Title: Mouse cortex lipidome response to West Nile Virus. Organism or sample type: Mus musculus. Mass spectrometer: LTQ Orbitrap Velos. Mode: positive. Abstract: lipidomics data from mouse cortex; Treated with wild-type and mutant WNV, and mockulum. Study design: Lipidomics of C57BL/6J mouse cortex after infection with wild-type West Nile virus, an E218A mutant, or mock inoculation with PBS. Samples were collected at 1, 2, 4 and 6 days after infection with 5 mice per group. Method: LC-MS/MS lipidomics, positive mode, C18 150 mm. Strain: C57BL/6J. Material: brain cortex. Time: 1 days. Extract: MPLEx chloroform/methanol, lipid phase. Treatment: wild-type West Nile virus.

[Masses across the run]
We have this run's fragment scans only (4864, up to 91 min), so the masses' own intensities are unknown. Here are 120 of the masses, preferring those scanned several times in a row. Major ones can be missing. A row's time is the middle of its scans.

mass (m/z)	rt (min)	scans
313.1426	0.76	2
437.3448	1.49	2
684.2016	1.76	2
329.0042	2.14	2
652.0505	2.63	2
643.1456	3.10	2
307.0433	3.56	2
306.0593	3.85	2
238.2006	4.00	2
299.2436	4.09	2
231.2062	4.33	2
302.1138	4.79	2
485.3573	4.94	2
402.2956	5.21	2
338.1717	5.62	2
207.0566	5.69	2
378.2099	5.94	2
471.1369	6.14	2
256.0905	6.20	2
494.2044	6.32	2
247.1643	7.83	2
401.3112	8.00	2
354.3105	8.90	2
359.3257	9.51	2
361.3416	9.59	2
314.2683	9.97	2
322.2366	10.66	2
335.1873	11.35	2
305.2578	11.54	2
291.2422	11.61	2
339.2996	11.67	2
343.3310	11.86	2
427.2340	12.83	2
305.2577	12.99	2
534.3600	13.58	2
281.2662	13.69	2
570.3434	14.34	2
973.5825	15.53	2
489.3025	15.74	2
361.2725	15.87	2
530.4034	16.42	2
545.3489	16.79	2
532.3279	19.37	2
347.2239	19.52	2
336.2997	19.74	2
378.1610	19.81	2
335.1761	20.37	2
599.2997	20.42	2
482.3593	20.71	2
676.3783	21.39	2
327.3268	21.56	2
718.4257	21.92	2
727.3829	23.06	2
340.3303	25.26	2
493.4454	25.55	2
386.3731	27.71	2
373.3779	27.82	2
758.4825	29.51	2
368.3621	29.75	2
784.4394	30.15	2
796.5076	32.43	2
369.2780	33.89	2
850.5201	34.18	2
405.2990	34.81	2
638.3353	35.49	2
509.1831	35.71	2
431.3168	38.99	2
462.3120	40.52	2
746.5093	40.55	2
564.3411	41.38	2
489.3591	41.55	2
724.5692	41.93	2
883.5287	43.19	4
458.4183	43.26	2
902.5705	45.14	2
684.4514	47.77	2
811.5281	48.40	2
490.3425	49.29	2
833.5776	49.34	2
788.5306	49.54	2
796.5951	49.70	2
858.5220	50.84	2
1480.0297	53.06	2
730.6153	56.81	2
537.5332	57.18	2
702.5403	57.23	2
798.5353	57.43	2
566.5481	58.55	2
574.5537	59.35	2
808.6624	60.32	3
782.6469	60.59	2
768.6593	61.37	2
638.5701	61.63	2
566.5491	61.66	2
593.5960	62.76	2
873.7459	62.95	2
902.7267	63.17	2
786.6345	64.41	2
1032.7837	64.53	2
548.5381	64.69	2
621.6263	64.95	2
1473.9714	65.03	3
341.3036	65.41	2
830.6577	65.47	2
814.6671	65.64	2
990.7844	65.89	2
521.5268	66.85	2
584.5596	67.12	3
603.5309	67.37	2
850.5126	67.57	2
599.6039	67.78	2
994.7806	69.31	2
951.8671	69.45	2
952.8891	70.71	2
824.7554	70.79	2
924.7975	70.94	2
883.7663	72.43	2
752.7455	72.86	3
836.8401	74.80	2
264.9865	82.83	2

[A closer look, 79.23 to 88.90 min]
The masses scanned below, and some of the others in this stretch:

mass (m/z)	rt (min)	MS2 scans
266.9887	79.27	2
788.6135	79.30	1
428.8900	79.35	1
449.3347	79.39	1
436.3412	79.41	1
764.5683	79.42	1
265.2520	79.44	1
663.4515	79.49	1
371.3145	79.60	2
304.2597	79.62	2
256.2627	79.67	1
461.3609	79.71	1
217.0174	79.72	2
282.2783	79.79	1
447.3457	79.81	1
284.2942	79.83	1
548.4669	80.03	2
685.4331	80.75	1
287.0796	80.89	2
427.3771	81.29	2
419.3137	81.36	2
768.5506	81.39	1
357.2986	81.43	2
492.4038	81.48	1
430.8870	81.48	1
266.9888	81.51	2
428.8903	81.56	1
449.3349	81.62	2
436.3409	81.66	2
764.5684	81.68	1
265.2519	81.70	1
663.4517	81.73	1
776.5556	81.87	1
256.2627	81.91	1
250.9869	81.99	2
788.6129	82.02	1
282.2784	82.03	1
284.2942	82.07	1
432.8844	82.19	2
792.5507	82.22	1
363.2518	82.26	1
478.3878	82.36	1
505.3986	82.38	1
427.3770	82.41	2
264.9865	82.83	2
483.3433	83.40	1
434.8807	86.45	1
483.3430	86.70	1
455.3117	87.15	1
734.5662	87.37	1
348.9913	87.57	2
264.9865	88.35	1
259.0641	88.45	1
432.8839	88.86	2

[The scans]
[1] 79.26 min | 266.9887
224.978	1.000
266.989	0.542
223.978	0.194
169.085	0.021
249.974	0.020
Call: Likely inorganic or metal-containing ion. (p = 0.80)

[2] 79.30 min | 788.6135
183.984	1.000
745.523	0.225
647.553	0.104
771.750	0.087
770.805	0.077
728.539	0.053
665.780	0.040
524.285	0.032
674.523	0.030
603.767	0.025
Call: Ion formula probably C44H87NO8P+.

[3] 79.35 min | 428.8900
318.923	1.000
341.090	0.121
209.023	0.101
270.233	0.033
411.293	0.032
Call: Ion formula probably C9H16Cl6O4P+. A better scan would help confirm this.

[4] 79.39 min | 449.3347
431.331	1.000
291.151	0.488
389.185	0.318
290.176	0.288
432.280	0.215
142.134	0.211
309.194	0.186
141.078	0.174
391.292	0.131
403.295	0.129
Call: Precursor loses C2H6O to 403.295. Small ions: 142.134 C7H16N3+.

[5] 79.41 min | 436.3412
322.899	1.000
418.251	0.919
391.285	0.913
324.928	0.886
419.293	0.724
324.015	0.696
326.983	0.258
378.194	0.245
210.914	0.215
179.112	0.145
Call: Ion formula probably C26H46NO4+. Much of the strong signal is not assigned to this ion.

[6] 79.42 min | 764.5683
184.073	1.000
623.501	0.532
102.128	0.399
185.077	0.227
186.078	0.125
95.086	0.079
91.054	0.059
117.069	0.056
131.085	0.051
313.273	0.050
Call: Small ions: 131.085 C10H11+, 117.069 C9H9+, 102.128 C6H16N+, 95.086 C7H11+, 91.054 C7H7+.

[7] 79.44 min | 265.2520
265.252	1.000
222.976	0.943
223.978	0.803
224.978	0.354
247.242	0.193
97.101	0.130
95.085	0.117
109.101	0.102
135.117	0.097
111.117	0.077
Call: Ion formula C18H33O+; adduct and structure open.

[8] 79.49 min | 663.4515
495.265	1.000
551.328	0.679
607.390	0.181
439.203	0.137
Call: [M+H]+ of C42H63O4P, probably Tris(2,4-di-tert-butylphenyl)phosphate, CC(C)(C)c1ccc(OP(=O)(Oc2ccc(C(C)(C)C)cc2C(C)(C)C)Oc2ccc(C(C)(C)C)cc2C(C)(C)C)c(C(C)(C)C)c1. (p = 0.80). Likely class: Organic phosphoric acids and derivatives.
Possible structures for C42H63O4P [M+H]+ (probability): Tris(2,4-di-tert-butylphenyl)phosphate, CC(C)(C)c1ccc(OP(=O)(Oc2ccc(C(C)(C)C)cc2C(C)(C)C)Oc2ccc(C(C)(C)C)cc2C(C)(C)C)c(C(C)(C)C)c1 (80%); tris(3,5-ditert-butylphenyl) phosphate, CC(C)(C)c1cc(OP(=O)(Oc2cc(C(C)(C)C)cc(C(C)(C)C)c2)Oc2cc(C(C)(C)C)cc(C(C)(C)C)c2)cc(C(C)(C)C)c1 (4%); something else (16%)
Annotated peaks: m/z 439.203 C26H32O4P+; m/z 495.265 C30H40O4P+; m/z 551.328 C34H48O4P+; m/z 607.390 C38H56O4P+ (C4H8 lost)

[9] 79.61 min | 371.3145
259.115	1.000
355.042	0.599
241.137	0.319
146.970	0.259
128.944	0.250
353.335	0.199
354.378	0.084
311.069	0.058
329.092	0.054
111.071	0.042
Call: Ion formula C22H43O4+; adduct and structure open. A better scan would help confirm this. Much of the strong signal is not assigned to this ion.

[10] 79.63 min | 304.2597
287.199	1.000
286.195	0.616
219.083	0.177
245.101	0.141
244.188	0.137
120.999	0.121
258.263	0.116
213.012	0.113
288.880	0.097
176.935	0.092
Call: Ion formula C18H35NNaO+; adduct and structure open. This ion alone may not settle the call. Much of the strong signal is not assigned to this ion.

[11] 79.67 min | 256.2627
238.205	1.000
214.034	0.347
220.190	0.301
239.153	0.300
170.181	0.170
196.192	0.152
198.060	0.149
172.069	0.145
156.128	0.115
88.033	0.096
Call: Ion formula probably C16H34NO+. Much of the strong signal is not assigned to this ion.

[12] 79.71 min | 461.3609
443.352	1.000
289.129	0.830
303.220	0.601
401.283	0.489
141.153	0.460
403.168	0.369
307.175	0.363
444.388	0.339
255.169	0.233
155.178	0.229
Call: Ion formula probably C29H49O4+. Much of the strong signal is not assigned to this ion.

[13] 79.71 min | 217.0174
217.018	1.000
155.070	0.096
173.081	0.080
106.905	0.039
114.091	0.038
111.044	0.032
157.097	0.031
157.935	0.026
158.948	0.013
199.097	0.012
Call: Small ions: 111.044 C6H7O2+.

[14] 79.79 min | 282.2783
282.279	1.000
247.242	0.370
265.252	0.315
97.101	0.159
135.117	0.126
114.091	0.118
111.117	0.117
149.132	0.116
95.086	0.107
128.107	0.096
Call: A weak lead: FA 18:1 amide, C18H35NO, [M+H]+. (p = 0.50).
Annotated peaks: m/z 95.086 C7H11+; m/z 97.101 C7H13+; m/z 111.117 C8H15+; m/z 114.091 C6H12NO+; m/z 128.107 C7H14NO+; m/z 135.117 C10H15+; m/z 149.132 C11H17+; m/z 247.242 C18H31+ (H2O + NH3 lost); m/z 265.252 C18H33O+ (NH3 lost); m/z 282.279 C18H36NO+ precursor

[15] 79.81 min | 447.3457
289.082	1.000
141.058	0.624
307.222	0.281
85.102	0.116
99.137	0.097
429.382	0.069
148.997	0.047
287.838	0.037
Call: Ion formula probably C28H47O4+. A better scan would help confirm this. Much of the strong signal is not assigned to this ion.

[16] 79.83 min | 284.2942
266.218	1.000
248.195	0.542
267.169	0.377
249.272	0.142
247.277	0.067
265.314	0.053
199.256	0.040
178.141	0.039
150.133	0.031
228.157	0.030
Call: Ion formula probably C18H38NO+. A better scan would help confirm this.

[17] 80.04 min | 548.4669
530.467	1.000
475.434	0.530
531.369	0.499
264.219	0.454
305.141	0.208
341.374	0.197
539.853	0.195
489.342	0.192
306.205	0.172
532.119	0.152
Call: Ion formula probably C34H62NO4+. A better scan would help confirm this. Much of the strong signal is not assigned to this ion.

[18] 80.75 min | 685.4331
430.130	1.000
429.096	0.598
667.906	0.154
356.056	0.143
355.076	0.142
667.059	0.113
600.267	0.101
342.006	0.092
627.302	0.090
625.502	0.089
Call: Ion formula C42H63NaO4P+; adduct and structure open. This ion alone may not settle the call.

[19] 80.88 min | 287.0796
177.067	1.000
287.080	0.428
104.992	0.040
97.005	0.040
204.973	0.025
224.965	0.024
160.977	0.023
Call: Ion formula probably C9H21O6P2+. (p = 0.67).
Possible structures for C9H20O6P2 [M+H]+ (probability): CCC1(COP(C)(=O)OC)COP(C)(=O)OC1 (29%); something else (71%)
Annotated peaks: m/z 177.067 C7H14O3P+; m/z 287.080 C9H21O6P2+ precursor

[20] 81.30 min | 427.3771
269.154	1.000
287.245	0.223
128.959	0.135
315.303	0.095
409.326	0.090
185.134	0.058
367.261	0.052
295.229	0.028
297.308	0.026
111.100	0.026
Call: Ion formula C26H51O4+; adduct and structure open. A better scan would help confirm this. Much of the strong signal is not assigned to this ion.

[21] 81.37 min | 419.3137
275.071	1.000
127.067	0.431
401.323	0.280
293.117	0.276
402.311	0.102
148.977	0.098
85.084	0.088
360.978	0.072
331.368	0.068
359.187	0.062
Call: Ion formula probably C26H43O4+. A better scan would help confirm this. Much of the strong signal is not assigned to this ion.

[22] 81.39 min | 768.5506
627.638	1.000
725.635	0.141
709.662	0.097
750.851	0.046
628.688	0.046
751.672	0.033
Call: Ion formula probably C43H79NO8P+. A better scan would help confirm this. Much of the strong signal is not assigned to this ion.

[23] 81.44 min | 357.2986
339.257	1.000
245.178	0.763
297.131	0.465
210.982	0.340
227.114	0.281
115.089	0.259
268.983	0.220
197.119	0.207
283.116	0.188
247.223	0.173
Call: Ion formula probably C21H41O4+. A better scan would help confirm this. Much of the strong signal is not assigned to this ion.

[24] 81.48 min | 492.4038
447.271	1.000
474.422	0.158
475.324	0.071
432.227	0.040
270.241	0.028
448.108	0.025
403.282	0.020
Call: Ion formula probably C30H54NO4+. A better scan would help confirm this. Much of the strong signal is not assigned to this ion.

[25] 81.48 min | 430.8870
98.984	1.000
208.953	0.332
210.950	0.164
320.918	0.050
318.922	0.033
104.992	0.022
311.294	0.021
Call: Likely inorganic or metal-containing ion. (p = 0.80)

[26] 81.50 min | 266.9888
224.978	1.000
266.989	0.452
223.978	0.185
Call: Likely inorganic or metal-containing ion. (p = 0.80)

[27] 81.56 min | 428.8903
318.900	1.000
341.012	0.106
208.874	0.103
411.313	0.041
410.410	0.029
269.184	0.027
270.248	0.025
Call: Likely inorganic or metal-containing ion. A better scan would help confirm this. (p = 0.78)

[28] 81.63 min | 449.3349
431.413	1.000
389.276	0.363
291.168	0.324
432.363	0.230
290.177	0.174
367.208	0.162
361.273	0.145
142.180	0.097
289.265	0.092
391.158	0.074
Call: Ion formula probably C26H45N2O4+. A better scan would help confirm this.

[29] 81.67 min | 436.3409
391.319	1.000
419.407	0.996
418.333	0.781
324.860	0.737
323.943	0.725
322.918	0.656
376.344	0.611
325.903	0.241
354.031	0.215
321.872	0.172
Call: Ion formula probably C26H46NO4+.

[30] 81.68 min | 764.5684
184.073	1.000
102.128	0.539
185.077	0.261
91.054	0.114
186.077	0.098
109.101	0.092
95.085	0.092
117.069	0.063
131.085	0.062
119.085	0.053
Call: Small ions: 131.085 C10H11+, 119.085 C9H11+, 109.101 C8H13+, 102.128 C6H16N+, 95.085 C7H11+, 91.054 C7H7+.

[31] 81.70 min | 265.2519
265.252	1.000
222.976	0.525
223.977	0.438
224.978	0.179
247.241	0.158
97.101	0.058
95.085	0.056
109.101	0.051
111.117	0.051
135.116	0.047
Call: Ion formula C18H33O+; adduct and structure open.

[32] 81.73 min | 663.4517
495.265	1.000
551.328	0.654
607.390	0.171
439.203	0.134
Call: [M+H]+ of C42H63O4P, probably Tris(2,4-di-tert-butylphenyl)phosphate, CC(C)(C)c1ccc(OP(=O)(Oc2ccc(C(C)(C)C)cc2C(C)(C)C)Oc2ccc(C(C)(C)C)cc2C(C)(C)C)c(C(C)(C)C)c1. (p = 0.80).
Possible structures for C42H63O4P [M+H]+ (probability): Tris(2,4-di-tert-butylphenyl)phosphate, CC(C)(C)c1ccc(OP(=O)(Oc2ccc(C(C)(C)C)cc2C(C)(C)C)Oc2ccc(C(C)(C)C)cc2C(C)(C)C)c(C(C)(C)C)c1 (80%); tris(3,5-ditert-butylphenyl) phosphate, CC(C)(C)c1cc(OP(=O)(Oc2cc(C(C)(C)C)cc(C(C)(C)C)c2)Oc2cc(C(C)(C)C)cc(C(C)(C)C)c2)cc(C(C)(C)C)c1 (4%); something else (16%)
Annotated peaks: m/z 439.203 C26H32O4P+; m/z 495.265 C30H40O4P+; m/z 551.328 C34H48O4P+; m/z 607.390 C38H56O4P+ (C4H8 lost)

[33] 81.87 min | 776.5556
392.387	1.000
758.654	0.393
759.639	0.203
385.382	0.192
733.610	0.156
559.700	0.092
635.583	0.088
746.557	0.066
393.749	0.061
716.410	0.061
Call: Ion formula probably C45H79NO7P+. A better scan would help confirm this. (p = 0.77).
Annotated peaks: m/z 385.382 C28H49+; m/z 392.387 C26H50NO+

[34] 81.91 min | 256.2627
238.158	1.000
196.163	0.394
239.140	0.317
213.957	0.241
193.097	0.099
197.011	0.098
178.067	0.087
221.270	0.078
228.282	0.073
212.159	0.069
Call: Ion formula probably C16H34NO+. A better scan would help confirm this.

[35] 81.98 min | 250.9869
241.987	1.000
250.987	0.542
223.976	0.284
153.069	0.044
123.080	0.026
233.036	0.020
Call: Likely inorganic or metal-containing ion. (p = 0.80)

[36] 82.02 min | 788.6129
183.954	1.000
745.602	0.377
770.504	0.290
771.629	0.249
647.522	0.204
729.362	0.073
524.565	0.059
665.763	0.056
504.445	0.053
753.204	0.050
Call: Ion formula probably C44H87NO8P+.

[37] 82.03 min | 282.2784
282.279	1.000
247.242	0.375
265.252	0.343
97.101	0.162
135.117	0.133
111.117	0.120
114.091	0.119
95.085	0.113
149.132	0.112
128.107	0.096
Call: A weak lead: FA 18:1 amide, C18H35NO, [M+H]+. (p = 0.53).
Annotated peaks: m/z 95.085 C7H11+; m/z 97.101 C7H13+; m/z 111.117 C8H15+; m/z 114.091 C6H12NO+; m/z 128.107 C7H14NO+; m/z 135.117 C10H15+; m/z 149.132 C11H17+; m/z 247.242 C18H31+ (H2O + NH3 lost); m/z 265.252 C18H33O+ (NH3 lost); m/z 282.279 C18H36NO+ precursor

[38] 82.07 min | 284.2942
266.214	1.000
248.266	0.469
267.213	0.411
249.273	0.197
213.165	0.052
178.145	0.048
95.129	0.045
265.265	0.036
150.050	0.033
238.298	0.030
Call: Ion formula probably C18H38NO+.

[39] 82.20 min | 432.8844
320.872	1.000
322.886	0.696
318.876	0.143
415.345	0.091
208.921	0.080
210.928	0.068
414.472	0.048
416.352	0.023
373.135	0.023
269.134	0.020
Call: Likely inorganic or metal-containing ion. A better scan would help confirm this. (p = 0.78)

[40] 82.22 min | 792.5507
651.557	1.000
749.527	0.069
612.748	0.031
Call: Ion formula probably C45H79NO8P+. (p = 0.61)

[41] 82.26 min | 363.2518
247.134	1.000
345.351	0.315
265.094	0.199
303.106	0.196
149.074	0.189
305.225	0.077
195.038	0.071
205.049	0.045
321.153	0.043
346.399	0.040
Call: Ion formula probably C22H35O4+.

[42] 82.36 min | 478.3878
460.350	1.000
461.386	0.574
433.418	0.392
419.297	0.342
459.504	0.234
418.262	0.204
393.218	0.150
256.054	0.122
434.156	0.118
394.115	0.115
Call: Ion formula probably C29H52NO4+.

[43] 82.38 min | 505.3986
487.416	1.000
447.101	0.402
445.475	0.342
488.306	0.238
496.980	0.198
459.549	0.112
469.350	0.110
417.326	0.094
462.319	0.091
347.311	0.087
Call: Ion formula probably C30H53N2O4+. A better scan would help confirm this. Much of the strong signal is not assigned to this ion.

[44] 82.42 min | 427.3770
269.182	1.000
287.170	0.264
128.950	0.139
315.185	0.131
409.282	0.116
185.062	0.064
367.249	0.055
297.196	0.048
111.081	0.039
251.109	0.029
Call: Ion formula C26H51O4+; adduct and structure open. A better scan would help confirm this. Much of the strong signal is not assigned to this ion.

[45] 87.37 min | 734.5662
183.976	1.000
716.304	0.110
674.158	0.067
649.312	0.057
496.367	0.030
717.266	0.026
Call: Ion formula C40H81NO8P+; adduct and structure open. (p = 0.92) Likely class: Glycerophospholipids.

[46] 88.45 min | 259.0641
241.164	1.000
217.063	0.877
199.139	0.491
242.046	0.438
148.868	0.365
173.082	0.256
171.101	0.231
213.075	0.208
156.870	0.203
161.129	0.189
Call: Small ions: 173.082 C9H9N4+, 171.101 C9H15O3+.

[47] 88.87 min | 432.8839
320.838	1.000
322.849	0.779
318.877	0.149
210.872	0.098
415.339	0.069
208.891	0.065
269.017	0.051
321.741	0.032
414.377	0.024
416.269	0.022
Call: Likely inorganic or metal-containing ion. A better scan would help confirm this. (p = 0.75)

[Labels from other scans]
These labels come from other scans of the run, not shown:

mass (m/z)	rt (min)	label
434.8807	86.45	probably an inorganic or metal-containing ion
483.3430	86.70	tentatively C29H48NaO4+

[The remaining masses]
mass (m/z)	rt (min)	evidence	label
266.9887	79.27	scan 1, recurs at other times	probably an inorganic or metal-containing ion (perhaps background, or a peak's tail)
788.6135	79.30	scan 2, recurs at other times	tentatively C44H87NO8P+ (perhaps background, or a peak's tail)
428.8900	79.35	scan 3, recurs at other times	tentatively C9H16Cl6O4P+ (perhaps background, or a peak's tail)
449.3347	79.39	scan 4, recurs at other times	unknown (perhaps background, or a peak's tail)
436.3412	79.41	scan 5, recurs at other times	tentatively C26H46NO4+ (the spectrum may be mixed) (perhaps background, or a peak's tail)
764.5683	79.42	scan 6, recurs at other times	unknown (perhaps background, or a peak's tail)
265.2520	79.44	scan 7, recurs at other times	probably C18H33O+ (perhaps background, or a peak's tail)
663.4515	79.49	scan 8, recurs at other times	likely Tris(2,4-di-tert-butylphenyl)phosphate, C42H63O4P [M+H]+, usually a lab contaminant (perhaps background, or a peak's tail)
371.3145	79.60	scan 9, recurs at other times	probably C22H43O4+ (the spectrum may be mixed) (perhaps background, or a peak's tail)
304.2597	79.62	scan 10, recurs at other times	probably C18H35NNaO+ (the spectrum may be mixed) (perhaps background, or a peak's tail)
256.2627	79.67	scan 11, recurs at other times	tentatively C16H34NO+ (the spectrum may be mixed) (perhaps background, or a peak's tail)
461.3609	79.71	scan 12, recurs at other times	tentatively C29H49O4+ (the spectrum may be mixed) (perhaps background, or a peak's tail)
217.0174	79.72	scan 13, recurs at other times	unknown (perhaps background, or a peak's tail)
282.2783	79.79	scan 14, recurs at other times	tentatively FA 18:1 amide, C18H35NO [M+H]+, usually a lab contaminant (perhaps background, or a peak's tail)
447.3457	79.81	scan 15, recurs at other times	tentatively C28H47O4+ (the spectrum may be mixed) (perhaps background, or a peak's tail)
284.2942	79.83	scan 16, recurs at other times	tentatively C18H38NO+ (perhaps background, or a peak's tail)
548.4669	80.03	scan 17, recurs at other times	tentatively C34H62NO4+ (the spectrum may be mixed) (perhaps background, or a peak's tail)
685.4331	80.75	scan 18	probably C42H63NaO4P+
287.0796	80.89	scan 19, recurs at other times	tentatively C9H21O6P2+ (perhaps background, or a peak's tail)
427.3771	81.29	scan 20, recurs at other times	probably C26H51O4+ (the spectrum may be mixed) (perhaps background, or a peak's tail)
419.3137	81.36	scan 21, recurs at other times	tentatively C26H43O4+ (the spectrum may be mixed) (perhaps background, or a peak's tail)
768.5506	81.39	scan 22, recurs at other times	tentatively C43H79NO8P+ (the spectrum may be mixed) (perhaps background, or a peak's tail)
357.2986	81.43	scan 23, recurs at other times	tentatively C21H41O4+ (the spectrum may be mixed) (perhaps background, or a peak's tail)
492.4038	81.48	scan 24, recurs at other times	tentatively C30H54NO4+ (the spectrum may be mixed) (perhaps background, or a peak's tail)
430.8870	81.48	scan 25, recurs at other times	probably an inorganic or metal-containing ion (perhaps background, or a peak's tail)
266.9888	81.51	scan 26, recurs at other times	probably an inorganic or metal-containing ion (perhaps background, or a peak's tail)
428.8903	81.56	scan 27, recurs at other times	probably an inorganic or metal-containing ion (perhaps background, or a peak's tail)
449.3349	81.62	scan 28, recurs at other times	tentatively C26H45N2O4+ (perhaps background, or a peak's tail)
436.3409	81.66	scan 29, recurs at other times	tentatively C26H46NO4+ (perhaps background, or a peak's tail)
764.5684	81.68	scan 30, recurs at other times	unknown (perhaps background, or a peak's tail)
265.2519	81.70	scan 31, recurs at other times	probably C18H33O+ (perhaps background, or a peak's tail)
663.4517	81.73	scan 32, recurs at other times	likely Tris(2,4-di-tert-butylphenyl)phosphate, C42H63O4P [M+H]+, usually a lab contaminant (perhaps background, or a peak's tail)
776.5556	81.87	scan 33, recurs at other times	tentatively C45H79NO7P+ (perhaps background, or a peak's tail)
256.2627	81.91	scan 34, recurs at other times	tentatively C16H34NO+ (perhaps background, or a peak's tail)
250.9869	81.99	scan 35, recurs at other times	probably an inorganic or metal-containing ion (perhaps background, or a peak's tail)
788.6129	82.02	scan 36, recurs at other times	tentatively C44H87NO8P+ (perhaps background, or a peak's tail)
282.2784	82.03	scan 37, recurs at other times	tentatively FA 18:1 amide, C18H35NO [M+H]+, usually a lab contaminant (perhaps background, or a peak's tail)
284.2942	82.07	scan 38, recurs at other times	tentatively C18H38NO+ (perhaps background, or a peak's tail)
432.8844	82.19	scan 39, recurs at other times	probably an inorganic or metal-containing ion (perhaps background, or a peak's tail)
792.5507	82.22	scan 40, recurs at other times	tentatively C45H79NO8P+ (perhaps background, or a peak's tail)
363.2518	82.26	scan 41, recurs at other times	tentatively C22H35O4+ (perhaps background, or a peak's tail)
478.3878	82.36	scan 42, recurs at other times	tentatively C29H52NO4+ (perhaps background, or a peak's tail)
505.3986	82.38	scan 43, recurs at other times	tentatively C30H53N2O4+ (the spectrum may be mixed) (perhaps background, or a peak's tail)
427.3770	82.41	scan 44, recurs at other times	probably C26H51O4+ (the spectrum may be mixed) (perhaps background, or a peak's tail)
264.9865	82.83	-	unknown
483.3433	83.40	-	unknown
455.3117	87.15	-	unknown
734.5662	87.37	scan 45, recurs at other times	C40H81NO8P+ (perhaps background, or a peak's tail)
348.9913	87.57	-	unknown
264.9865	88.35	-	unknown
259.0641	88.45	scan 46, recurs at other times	unknown (perhaps background, or a peak's tail)
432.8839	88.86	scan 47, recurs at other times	probably an inorganic or metal-containing ion (perhaps background, or a peak's tail)